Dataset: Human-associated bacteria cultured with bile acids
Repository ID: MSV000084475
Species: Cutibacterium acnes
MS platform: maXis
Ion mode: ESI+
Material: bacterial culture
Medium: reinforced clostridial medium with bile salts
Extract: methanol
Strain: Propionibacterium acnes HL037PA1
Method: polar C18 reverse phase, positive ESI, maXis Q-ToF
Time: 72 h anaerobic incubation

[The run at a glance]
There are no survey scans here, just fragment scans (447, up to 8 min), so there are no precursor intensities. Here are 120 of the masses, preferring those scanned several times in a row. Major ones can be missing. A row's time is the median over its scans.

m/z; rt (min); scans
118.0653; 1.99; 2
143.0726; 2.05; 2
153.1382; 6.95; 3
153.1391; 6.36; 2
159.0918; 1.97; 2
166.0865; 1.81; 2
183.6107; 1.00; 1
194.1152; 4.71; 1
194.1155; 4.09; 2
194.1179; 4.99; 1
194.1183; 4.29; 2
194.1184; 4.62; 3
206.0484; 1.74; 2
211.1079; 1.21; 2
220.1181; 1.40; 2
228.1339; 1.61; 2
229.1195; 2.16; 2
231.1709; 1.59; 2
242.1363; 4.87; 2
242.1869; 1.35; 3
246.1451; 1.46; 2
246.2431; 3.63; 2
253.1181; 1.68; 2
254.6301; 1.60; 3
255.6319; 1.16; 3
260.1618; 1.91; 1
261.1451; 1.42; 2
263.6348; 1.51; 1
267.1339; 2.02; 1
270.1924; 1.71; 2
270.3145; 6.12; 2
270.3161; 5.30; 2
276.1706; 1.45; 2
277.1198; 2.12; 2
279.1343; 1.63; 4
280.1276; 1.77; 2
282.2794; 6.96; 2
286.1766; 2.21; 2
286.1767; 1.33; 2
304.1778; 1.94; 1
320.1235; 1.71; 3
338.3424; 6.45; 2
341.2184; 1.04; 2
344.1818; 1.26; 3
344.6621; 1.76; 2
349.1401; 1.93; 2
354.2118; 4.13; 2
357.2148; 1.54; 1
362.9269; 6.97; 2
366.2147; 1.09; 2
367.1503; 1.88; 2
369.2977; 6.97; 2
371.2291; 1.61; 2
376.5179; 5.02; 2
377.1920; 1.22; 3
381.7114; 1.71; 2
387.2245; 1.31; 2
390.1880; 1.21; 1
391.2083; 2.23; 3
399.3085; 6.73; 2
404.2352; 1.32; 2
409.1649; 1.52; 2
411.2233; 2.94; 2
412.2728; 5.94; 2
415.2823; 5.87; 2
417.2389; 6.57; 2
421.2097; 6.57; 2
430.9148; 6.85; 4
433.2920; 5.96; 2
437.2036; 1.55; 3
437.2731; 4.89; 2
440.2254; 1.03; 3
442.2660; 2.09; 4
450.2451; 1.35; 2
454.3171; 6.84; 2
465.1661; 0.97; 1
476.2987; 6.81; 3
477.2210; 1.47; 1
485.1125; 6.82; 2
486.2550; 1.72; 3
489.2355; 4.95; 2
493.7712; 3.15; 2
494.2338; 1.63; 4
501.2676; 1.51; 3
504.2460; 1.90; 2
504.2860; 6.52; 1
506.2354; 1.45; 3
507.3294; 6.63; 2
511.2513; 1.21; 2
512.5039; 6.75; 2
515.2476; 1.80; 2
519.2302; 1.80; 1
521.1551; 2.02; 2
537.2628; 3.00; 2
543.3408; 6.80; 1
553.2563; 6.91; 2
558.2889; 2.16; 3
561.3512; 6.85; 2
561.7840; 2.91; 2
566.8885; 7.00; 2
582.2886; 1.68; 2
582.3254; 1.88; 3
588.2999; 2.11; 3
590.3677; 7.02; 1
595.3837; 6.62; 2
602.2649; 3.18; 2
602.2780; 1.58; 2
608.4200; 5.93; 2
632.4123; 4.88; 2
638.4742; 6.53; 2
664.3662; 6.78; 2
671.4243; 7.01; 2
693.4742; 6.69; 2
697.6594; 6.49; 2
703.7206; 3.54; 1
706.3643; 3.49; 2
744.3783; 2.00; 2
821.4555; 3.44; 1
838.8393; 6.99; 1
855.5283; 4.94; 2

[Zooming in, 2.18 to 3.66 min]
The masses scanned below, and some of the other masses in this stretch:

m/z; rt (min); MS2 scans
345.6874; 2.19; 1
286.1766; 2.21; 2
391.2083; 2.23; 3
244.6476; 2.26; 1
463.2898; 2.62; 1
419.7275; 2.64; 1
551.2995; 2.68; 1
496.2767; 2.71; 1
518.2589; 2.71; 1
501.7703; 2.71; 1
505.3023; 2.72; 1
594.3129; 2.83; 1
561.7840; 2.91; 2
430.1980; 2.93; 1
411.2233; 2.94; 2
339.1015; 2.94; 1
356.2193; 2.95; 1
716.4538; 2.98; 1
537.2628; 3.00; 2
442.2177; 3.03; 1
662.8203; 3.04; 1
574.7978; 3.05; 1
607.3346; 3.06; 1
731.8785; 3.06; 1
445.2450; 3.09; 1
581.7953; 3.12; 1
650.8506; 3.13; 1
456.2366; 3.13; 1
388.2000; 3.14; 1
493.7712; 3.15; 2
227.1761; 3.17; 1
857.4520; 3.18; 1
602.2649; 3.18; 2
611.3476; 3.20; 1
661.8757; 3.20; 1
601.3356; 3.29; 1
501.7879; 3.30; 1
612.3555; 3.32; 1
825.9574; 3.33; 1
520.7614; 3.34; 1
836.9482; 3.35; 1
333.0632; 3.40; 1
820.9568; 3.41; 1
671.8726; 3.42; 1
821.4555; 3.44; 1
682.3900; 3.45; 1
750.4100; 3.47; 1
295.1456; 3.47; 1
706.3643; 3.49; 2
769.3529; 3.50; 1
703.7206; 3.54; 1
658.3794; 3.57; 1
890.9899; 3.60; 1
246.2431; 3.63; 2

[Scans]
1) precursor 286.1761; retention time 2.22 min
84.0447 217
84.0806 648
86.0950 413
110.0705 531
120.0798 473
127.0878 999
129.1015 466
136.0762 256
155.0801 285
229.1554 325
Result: Ion formula C13H24N3O4+; adduct and structure open. A better scan would help confirm this.

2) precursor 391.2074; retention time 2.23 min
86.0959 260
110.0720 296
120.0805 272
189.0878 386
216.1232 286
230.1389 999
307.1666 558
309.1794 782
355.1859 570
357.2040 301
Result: C17H31N2O8+; most likely C17H30N2O8 as [M+H]+. No structure assigned. A better scan would help confirm this. (p = 0.86).
Peak formulas, by exact mass: 86.0959 C5H12N+ | 120.0805 C8H10N+ | 189.0878 C7H13N2O4+ | 216.1232 C10H18NO4+ (C7H13NO4 lost) | 230.1389 C11H20NO4+ (C6H11NO4 lost) | 307.1666 C16H23N2O4+ | 309.1794 C16H25N2O4+ | 355.1859 C17H27N2O6+ (2 H2O lost)
Possible structures for C17H30N2O8 [M+H]+ (probability): CC(C)CC(NCC(=O)C(O)C(O)C(O)CO)C(=O)N1CCCC1C(=O)O (in silico): 14% | something else: 86%

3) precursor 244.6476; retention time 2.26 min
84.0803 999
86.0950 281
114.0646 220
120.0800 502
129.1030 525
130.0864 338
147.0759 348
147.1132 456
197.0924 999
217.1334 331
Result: No annotation.

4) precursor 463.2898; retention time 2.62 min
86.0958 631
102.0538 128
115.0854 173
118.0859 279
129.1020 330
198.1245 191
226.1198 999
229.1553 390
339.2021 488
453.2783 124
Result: Low-mass fragments fit 118.0859 C5H12NO2+, 86.0958 C5H12N+. Often a marker: 86.0958 (leucine or isoleucine immonium); isomers are possible.

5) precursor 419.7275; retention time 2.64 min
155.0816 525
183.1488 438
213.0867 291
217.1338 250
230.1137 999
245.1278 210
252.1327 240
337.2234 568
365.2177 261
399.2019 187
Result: No annotation.

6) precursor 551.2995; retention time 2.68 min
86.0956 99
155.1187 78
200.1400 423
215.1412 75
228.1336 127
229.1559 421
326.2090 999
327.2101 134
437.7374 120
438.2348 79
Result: Low-mass fragments fit 155.1187 C8H15N2O+, 86.0956 C5H12N+.

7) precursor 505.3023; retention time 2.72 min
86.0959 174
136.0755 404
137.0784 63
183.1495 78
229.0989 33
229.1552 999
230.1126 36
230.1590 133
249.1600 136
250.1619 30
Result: [M+H]+ of C26H40N4O6; a weak lead is CCC(C)C(NC(=O)C1CCCN1C(=O)C(NC(=O)C(N)Cc1ccc(O)cc1)C(C)CC)C(=O)O or something close to it. (p = 0.53).
Peak formulas, by exact mass: 86.0959 C5H12N+ | 136.0755 C8H10NO+ | 183.1495 C10H19N2O+ | 229.1552 C11H21N2O3+ | 249.1600 C14H21N2O2+
Possible structures for C26H40N4O6 [M+H]+ (probability): CCC(C)C(NC(=O)C1CCCN1C(=O)C(NC(=O)C(N)Cc1ccc(O)cc1)C(C)CC)C(=O)O: 38% | CCC(C)C(NC(=O)C1CCCN1C(=O)C(CC(C)C)NC(=O)C(N)Cc1ccc(O)cc1)C(=O)O (in silico): 3% | CCC(C)C(NC(=O)C(N)Cc1ccc(O)cc1)C(=O)N1CCCC1C(=O)NC(CC(C)C)C(=O)O (in silico): 3% | something else: 56%

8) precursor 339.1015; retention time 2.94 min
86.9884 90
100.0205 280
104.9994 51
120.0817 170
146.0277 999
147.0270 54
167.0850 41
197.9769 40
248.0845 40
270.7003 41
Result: Tentative composition C15H19N2O5S+. A better scan would help confirm this. (p = 0.79).
Peak formulas, by exact mass: 120.0817 C8H10N+ | 146.0277 C5H8NO2S+ (C10H11NO3 lost) | 147.0270 C9H7S+ (C6H12N2O5 lost)

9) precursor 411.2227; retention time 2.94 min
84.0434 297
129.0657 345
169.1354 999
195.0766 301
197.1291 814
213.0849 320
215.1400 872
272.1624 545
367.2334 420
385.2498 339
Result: Tentative composition C19H31N4O6+. A better scan would help confirm this. (p = 0.78).
Peak formulas, by exact mass: 129.0657 C5H9N2O2+ | 195.0766 C9H11N2O3+ | 197.1291 C10H17N2O2+ | 215.1400 C10H19N2O3+ (C9H12N2O3 lost) | 367.2334 C18H31N4O4+ (CO2 lost)

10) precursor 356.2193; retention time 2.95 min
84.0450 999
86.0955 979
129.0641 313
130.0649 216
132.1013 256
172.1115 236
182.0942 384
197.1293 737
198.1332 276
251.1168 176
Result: Tentative composition C17H30N3O5+. A better scan would help confirm this. (p = 0.87).
Peak formulas, by exact mass: 84.0450 C4H6NO+ | 86.0955 C5H12N+ | 130.0649 C9H8N+ | 132.1013 C6H14NO2+ | 172.1115 C12H14N+ | 182.0942 C10H14O3+• | 197.1293 C10H17N2O2+ (C7H13NO3 lost)

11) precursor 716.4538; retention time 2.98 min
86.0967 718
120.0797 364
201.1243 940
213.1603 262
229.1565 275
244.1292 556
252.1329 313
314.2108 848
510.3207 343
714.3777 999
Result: Low-mass fragments fit 86.0967 C5H12N+. Often a marker: 86.0967 (leucine or isoleucine immonium); isomers are possible.

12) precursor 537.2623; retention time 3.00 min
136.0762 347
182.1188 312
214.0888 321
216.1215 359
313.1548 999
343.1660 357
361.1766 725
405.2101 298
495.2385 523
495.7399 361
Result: Low-mass fragments fit 136.0762 C8H10NO+. Often a marker: 136.0762 (tyrosine immonium); isomers are possible.

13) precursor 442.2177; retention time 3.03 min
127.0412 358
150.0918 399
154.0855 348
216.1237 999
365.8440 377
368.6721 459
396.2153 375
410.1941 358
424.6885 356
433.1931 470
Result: Low-mass fragments fit 150.0918 C9H12NO+.

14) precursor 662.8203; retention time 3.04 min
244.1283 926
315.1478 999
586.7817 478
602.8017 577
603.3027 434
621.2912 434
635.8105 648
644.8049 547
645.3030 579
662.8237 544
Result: Neutral losses: HCN to 635.8105.

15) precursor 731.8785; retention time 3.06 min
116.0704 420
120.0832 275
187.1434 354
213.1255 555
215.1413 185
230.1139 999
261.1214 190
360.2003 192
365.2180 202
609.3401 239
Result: Low-mass fragments fit 116.0704 C5H10NO2+.

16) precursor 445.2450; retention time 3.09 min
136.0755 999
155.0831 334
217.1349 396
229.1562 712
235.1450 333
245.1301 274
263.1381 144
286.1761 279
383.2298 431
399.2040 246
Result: Neutral losses: C2H6O to 399.2040.

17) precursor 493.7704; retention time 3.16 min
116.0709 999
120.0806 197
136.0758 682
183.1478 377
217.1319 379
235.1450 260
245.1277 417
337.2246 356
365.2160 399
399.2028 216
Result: Low-mass fragments fit 136.0758 C8H10NO+, 120.0806 C8H10N+, 116.0709 C5H10NO2+. Often a marker: 136.0758 (tyrosine immonium), 120.0806 (phenylalanine immonium); isomers are possible.

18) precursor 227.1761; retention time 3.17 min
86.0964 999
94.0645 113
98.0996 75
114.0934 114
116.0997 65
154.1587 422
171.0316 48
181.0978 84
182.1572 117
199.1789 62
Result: C12H23N2O2+; most likely C12H22N2O2 as [M+H]+. No structure assigned. (p = 0.71). Likely class: Carboxylic acids and derivatives. A better scan would help confirm this.
Peak formulas, by exact mass: 86.0964 C5H12N+ (C7H11NO2 lost) | 94.0645 C6H8N+ (C6H15NO2 lost) | 154.1587 C10H20N+ (C2H3NO2 lost)
Possible structures for C12H22N2O2 [M+H]+ (probability): Cyclo(L-leucyl-leucyl), CC(C)CC1NC(=O)C(CC(C)C)NC1=O: 40% | Cyclo-(Leu-Ile), CCC(C)C1N=C(O)C(CC(C)C)N=C1O: 9% | cyclo(L-isoleucyl-isoleucyl), CCC(C)C1NC(=O)C(C(C)CC)NC1=O: 5% | something else: 46%

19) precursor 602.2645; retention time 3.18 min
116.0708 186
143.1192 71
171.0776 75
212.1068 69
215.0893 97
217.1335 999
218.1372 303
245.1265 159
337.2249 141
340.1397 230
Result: C29H40N5O7S+; most likely C29H39N5O7S as [M+H]+. No structure assigned. A better scan would help confirm this. (p = 0.93).
Peak formulas, by exact mass: 116.0708 C5H10NO2+ | 215.0893 C14H15S+ | 217.1335 C13H17N2O+
Possible structures for C29H39N5O7S [M+H]+ (probability): CSCCC(NC(=O)C1CCC(=O)N1)C(=O)N1CCCC1C(=O)NC(Cc1ccccc1)C(=O)N1CCCC1C(=O)O (in silico): 20% | something else: 80%

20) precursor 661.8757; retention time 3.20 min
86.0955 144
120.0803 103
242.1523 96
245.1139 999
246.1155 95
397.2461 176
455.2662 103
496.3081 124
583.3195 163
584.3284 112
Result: Low-mass fragments fit 120.0803 C8H10N+, 86.0955 C5H12N+.

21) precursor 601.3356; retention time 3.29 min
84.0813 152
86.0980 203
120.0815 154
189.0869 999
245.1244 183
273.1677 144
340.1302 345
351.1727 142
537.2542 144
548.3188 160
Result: Low-mass fragments fit 120.0815 C8H10N+, 84.0813 C5H10N+. Often a marker: 120.0815 (phenylalanine immonium), 84.0813 (lysine or pipecolate immonium); isomers are possible.

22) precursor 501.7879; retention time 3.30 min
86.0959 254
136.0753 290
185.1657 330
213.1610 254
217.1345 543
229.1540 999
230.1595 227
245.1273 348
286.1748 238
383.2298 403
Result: Low-mass fragments fit 86.0959 C5H12N+. Often a marker: 86.0959 (leucine or isoleucine immonium); isomers are possible.

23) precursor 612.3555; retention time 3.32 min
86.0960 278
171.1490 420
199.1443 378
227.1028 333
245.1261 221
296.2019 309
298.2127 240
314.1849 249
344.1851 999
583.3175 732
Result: Low-mass fragments fit 86.0960 C5H12N+. Often a marker: 86.0960 (leucine or isoleucine immonium); isomers are possible.

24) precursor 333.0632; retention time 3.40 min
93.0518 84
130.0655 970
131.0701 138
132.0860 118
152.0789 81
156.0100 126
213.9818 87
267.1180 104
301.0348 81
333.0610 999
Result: Likely Sulfadimethoxine, COc1cc(NS(=O)(=O)c2ccc(N)cc2)nc(OC)n1 or a close isomer (C12H14N4O4S, [M+Na]+). This ion alone may not settle the call. (p = 0.87).
Peak formulas, by exact mass: 130.0655 C9H8N+ | 156.0100 C4H4N4OS+• | 301.0348 C11H10N4NaO3S+ (CH4O lost) | 333.0610 precursor

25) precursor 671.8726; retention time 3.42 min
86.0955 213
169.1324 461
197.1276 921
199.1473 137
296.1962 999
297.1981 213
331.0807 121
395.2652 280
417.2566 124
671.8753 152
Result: Low-mass fragments fit 86.0955 C5H12N+. Often a marker: 86.0955 (leucine or isoleucine immonium); isomers are possible.

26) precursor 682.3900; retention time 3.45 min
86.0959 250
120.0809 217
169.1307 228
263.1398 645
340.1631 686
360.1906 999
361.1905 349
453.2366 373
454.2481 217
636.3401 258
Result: Low-mass fragments fit 120.0809 C8H10N+, 86.0959 C5H12N+. Often a marker: 120.0809 (phenylalanine immonium), 86.0959 (leucine or isoleucine immonium); isomers are possible.

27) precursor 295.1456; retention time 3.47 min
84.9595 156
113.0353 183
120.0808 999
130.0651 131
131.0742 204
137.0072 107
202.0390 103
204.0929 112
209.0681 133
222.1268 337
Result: Tentative composition C18H19N2O2+. A better scan would help confirm this. (p = 0.82).
Peak formulas, by exact mass: 113.0353 C4H5N2O2+ (C14H14 lost) | 120.0808 C8H10N+ (C10H9NO2 lost) | 130.0651 C9H8N+ (C9H11NO2 lost) | 204.0929 C16H12+• | 222.1268 C16H16N+ (C2H3NO2 lost)
Possible structures for C18H20N2O3 [M+H-H2O]+ (probability): Phe-Phe, NC(Cc1ccccc1)C(=O)NC(Cc1ccccc1)C(=O)O: 28% | something else: 72%

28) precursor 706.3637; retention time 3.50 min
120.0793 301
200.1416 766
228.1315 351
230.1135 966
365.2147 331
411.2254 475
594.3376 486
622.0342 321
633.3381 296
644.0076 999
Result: Unassigned.

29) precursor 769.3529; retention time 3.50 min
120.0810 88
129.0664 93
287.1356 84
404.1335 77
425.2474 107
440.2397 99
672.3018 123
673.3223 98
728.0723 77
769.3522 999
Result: C39H50N6NaO9+; most likely C39H50N6O9 as [M+Na]+. No structure assigned. This ion alone may not settle the call. (p = 0.73).
Peak formulas, by exact mass: 120.0810 C8H10N+ | 129.0664 C5H9N2O2+ | 769.3522 precursor

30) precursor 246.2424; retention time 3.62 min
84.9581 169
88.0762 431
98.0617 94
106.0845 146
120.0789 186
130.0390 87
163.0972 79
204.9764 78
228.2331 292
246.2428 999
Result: Ion formula C14H32NO2+; adduct and structure open.

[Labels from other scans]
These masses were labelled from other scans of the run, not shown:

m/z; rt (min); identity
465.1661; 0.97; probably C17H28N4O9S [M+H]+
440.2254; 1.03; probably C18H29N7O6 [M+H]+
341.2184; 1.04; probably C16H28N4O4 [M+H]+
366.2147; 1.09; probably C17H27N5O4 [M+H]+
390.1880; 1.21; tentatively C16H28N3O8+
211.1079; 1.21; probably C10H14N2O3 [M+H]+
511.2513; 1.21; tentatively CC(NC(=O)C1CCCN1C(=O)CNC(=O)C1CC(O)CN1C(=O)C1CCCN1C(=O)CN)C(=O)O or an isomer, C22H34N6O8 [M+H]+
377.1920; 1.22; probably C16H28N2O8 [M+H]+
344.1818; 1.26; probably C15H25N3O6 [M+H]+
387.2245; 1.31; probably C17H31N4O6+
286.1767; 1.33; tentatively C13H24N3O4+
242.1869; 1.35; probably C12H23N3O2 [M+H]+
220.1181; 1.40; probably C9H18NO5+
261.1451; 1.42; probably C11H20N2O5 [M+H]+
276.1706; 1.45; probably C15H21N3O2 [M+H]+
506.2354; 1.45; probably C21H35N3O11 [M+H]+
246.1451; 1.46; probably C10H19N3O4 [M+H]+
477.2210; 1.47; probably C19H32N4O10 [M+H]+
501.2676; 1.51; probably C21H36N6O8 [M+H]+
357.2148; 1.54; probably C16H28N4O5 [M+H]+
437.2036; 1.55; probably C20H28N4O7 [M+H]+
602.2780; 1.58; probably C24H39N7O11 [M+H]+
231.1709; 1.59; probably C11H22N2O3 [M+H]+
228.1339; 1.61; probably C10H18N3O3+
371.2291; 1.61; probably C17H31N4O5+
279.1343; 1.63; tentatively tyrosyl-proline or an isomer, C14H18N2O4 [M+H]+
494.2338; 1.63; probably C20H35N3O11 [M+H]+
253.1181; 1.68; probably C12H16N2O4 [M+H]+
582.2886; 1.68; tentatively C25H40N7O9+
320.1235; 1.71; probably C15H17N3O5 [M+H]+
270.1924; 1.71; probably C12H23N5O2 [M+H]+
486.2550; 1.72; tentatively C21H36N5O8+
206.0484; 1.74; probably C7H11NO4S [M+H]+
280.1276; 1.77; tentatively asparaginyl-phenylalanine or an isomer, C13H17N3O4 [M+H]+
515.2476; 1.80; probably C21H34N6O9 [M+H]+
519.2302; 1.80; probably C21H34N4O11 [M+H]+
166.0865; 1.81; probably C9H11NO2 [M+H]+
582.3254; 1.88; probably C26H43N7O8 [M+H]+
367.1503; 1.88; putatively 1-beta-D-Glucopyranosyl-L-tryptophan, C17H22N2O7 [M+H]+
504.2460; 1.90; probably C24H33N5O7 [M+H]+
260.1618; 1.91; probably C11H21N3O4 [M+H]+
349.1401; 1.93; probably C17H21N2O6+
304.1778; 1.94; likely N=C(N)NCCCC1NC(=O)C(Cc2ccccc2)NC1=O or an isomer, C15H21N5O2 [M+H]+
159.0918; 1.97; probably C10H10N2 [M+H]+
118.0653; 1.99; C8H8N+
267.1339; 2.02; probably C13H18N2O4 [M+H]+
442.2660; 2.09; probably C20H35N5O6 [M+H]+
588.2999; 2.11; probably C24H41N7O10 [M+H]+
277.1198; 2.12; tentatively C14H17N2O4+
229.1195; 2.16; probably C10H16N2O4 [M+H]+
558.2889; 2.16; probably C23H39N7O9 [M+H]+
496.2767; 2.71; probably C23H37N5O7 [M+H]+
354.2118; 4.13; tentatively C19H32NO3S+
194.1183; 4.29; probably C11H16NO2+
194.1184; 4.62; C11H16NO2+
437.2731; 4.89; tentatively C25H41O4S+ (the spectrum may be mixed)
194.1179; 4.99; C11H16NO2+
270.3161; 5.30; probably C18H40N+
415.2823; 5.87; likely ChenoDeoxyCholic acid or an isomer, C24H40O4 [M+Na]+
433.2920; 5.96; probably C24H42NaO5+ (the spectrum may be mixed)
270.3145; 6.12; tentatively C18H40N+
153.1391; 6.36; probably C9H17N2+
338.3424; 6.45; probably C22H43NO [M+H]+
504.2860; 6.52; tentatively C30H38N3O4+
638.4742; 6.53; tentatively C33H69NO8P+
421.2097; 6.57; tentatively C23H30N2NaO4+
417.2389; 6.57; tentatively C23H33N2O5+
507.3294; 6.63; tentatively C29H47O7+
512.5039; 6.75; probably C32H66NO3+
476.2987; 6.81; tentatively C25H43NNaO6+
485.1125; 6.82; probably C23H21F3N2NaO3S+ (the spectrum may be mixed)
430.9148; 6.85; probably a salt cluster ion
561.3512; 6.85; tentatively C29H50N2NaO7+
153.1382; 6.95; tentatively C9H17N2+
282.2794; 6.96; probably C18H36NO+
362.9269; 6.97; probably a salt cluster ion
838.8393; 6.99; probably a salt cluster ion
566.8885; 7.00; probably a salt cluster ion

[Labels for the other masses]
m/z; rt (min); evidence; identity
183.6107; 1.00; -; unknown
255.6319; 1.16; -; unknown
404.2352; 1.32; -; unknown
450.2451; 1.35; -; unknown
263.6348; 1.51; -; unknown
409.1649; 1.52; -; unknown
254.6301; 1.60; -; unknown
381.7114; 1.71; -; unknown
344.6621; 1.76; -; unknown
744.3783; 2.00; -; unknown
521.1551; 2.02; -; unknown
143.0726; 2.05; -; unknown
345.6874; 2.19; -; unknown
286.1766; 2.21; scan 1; probably C13H24N3O4+
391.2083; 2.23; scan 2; probably C17H30N2O8 [M+H]+
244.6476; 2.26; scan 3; unknown
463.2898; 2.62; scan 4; unknown
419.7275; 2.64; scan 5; unknown
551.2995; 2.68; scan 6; unknown
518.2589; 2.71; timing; probably [M+Na]+ of the molecule that gives 496.2767 (C23H37N5O7)
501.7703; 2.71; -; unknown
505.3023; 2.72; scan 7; tentatively CCC(C)C(NC(=O)C1CCCN1C(=O)C(NC(=O)C(N)Cc1ccc(O)cc1)C(C)CC)C(=O)O or an isomer, C26H40N4O6 [M+H]+
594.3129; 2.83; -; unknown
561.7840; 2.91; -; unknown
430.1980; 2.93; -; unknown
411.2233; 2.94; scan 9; tentatively C19H31N4O6+
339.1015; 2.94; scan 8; tentatively C15H19N2O5S+
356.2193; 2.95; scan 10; tentatively C17H30N3O5+
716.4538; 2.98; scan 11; unknown
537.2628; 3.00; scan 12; unknown
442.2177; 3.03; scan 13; unknown
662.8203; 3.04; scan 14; unknown
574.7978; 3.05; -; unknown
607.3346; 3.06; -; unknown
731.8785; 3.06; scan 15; unknown
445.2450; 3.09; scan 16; unknown
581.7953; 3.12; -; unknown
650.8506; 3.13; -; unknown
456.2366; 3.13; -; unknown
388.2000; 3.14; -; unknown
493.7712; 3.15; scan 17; unknown
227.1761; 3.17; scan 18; probably C12H22N2O2 [M+H]+
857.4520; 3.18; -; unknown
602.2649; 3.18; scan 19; probably C29H39N5O7S [M+H]+
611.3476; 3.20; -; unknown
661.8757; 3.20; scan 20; unknown
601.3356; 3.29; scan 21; unknown
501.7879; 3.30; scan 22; unknown
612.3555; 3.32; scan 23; unknown
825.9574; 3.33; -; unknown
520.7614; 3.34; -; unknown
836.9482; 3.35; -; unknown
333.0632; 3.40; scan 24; likely Sulfadimethoxine or an isomer, C12H14N4O4S [M+Na]+, often an added standard
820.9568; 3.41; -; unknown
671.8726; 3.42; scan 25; unknown
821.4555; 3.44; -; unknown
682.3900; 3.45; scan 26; unknown
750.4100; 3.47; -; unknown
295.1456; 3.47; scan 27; tentatively C18H19N2O2+
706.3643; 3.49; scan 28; unknown
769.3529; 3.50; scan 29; probably C39H50N6O9 [M+Na]+
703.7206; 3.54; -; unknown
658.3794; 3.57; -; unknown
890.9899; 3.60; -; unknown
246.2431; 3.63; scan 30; probably C14H32NO2+
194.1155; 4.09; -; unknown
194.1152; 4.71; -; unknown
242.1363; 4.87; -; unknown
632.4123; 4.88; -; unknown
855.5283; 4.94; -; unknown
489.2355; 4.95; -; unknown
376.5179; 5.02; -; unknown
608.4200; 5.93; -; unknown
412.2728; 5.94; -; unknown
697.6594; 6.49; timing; probably [2M+Na]+ of the molecule that gives 338.3424 (C22H43NO)
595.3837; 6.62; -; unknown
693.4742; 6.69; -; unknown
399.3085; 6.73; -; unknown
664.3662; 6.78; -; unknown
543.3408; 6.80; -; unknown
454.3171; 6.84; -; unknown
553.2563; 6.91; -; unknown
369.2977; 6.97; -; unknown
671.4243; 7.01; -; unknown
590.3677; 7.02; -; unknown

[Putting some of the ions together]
- At 2.71 min, 2 masses probably come from one molecule, C23H37N5O7: 496.2767 [M+H]+ and 518.2589 [M+Na]+.
- At 6.45 min, 2 masses probably come from one molecule, C22H43NO: 338.3424 [M+H]+ and 697.6594 [2M+Na]+.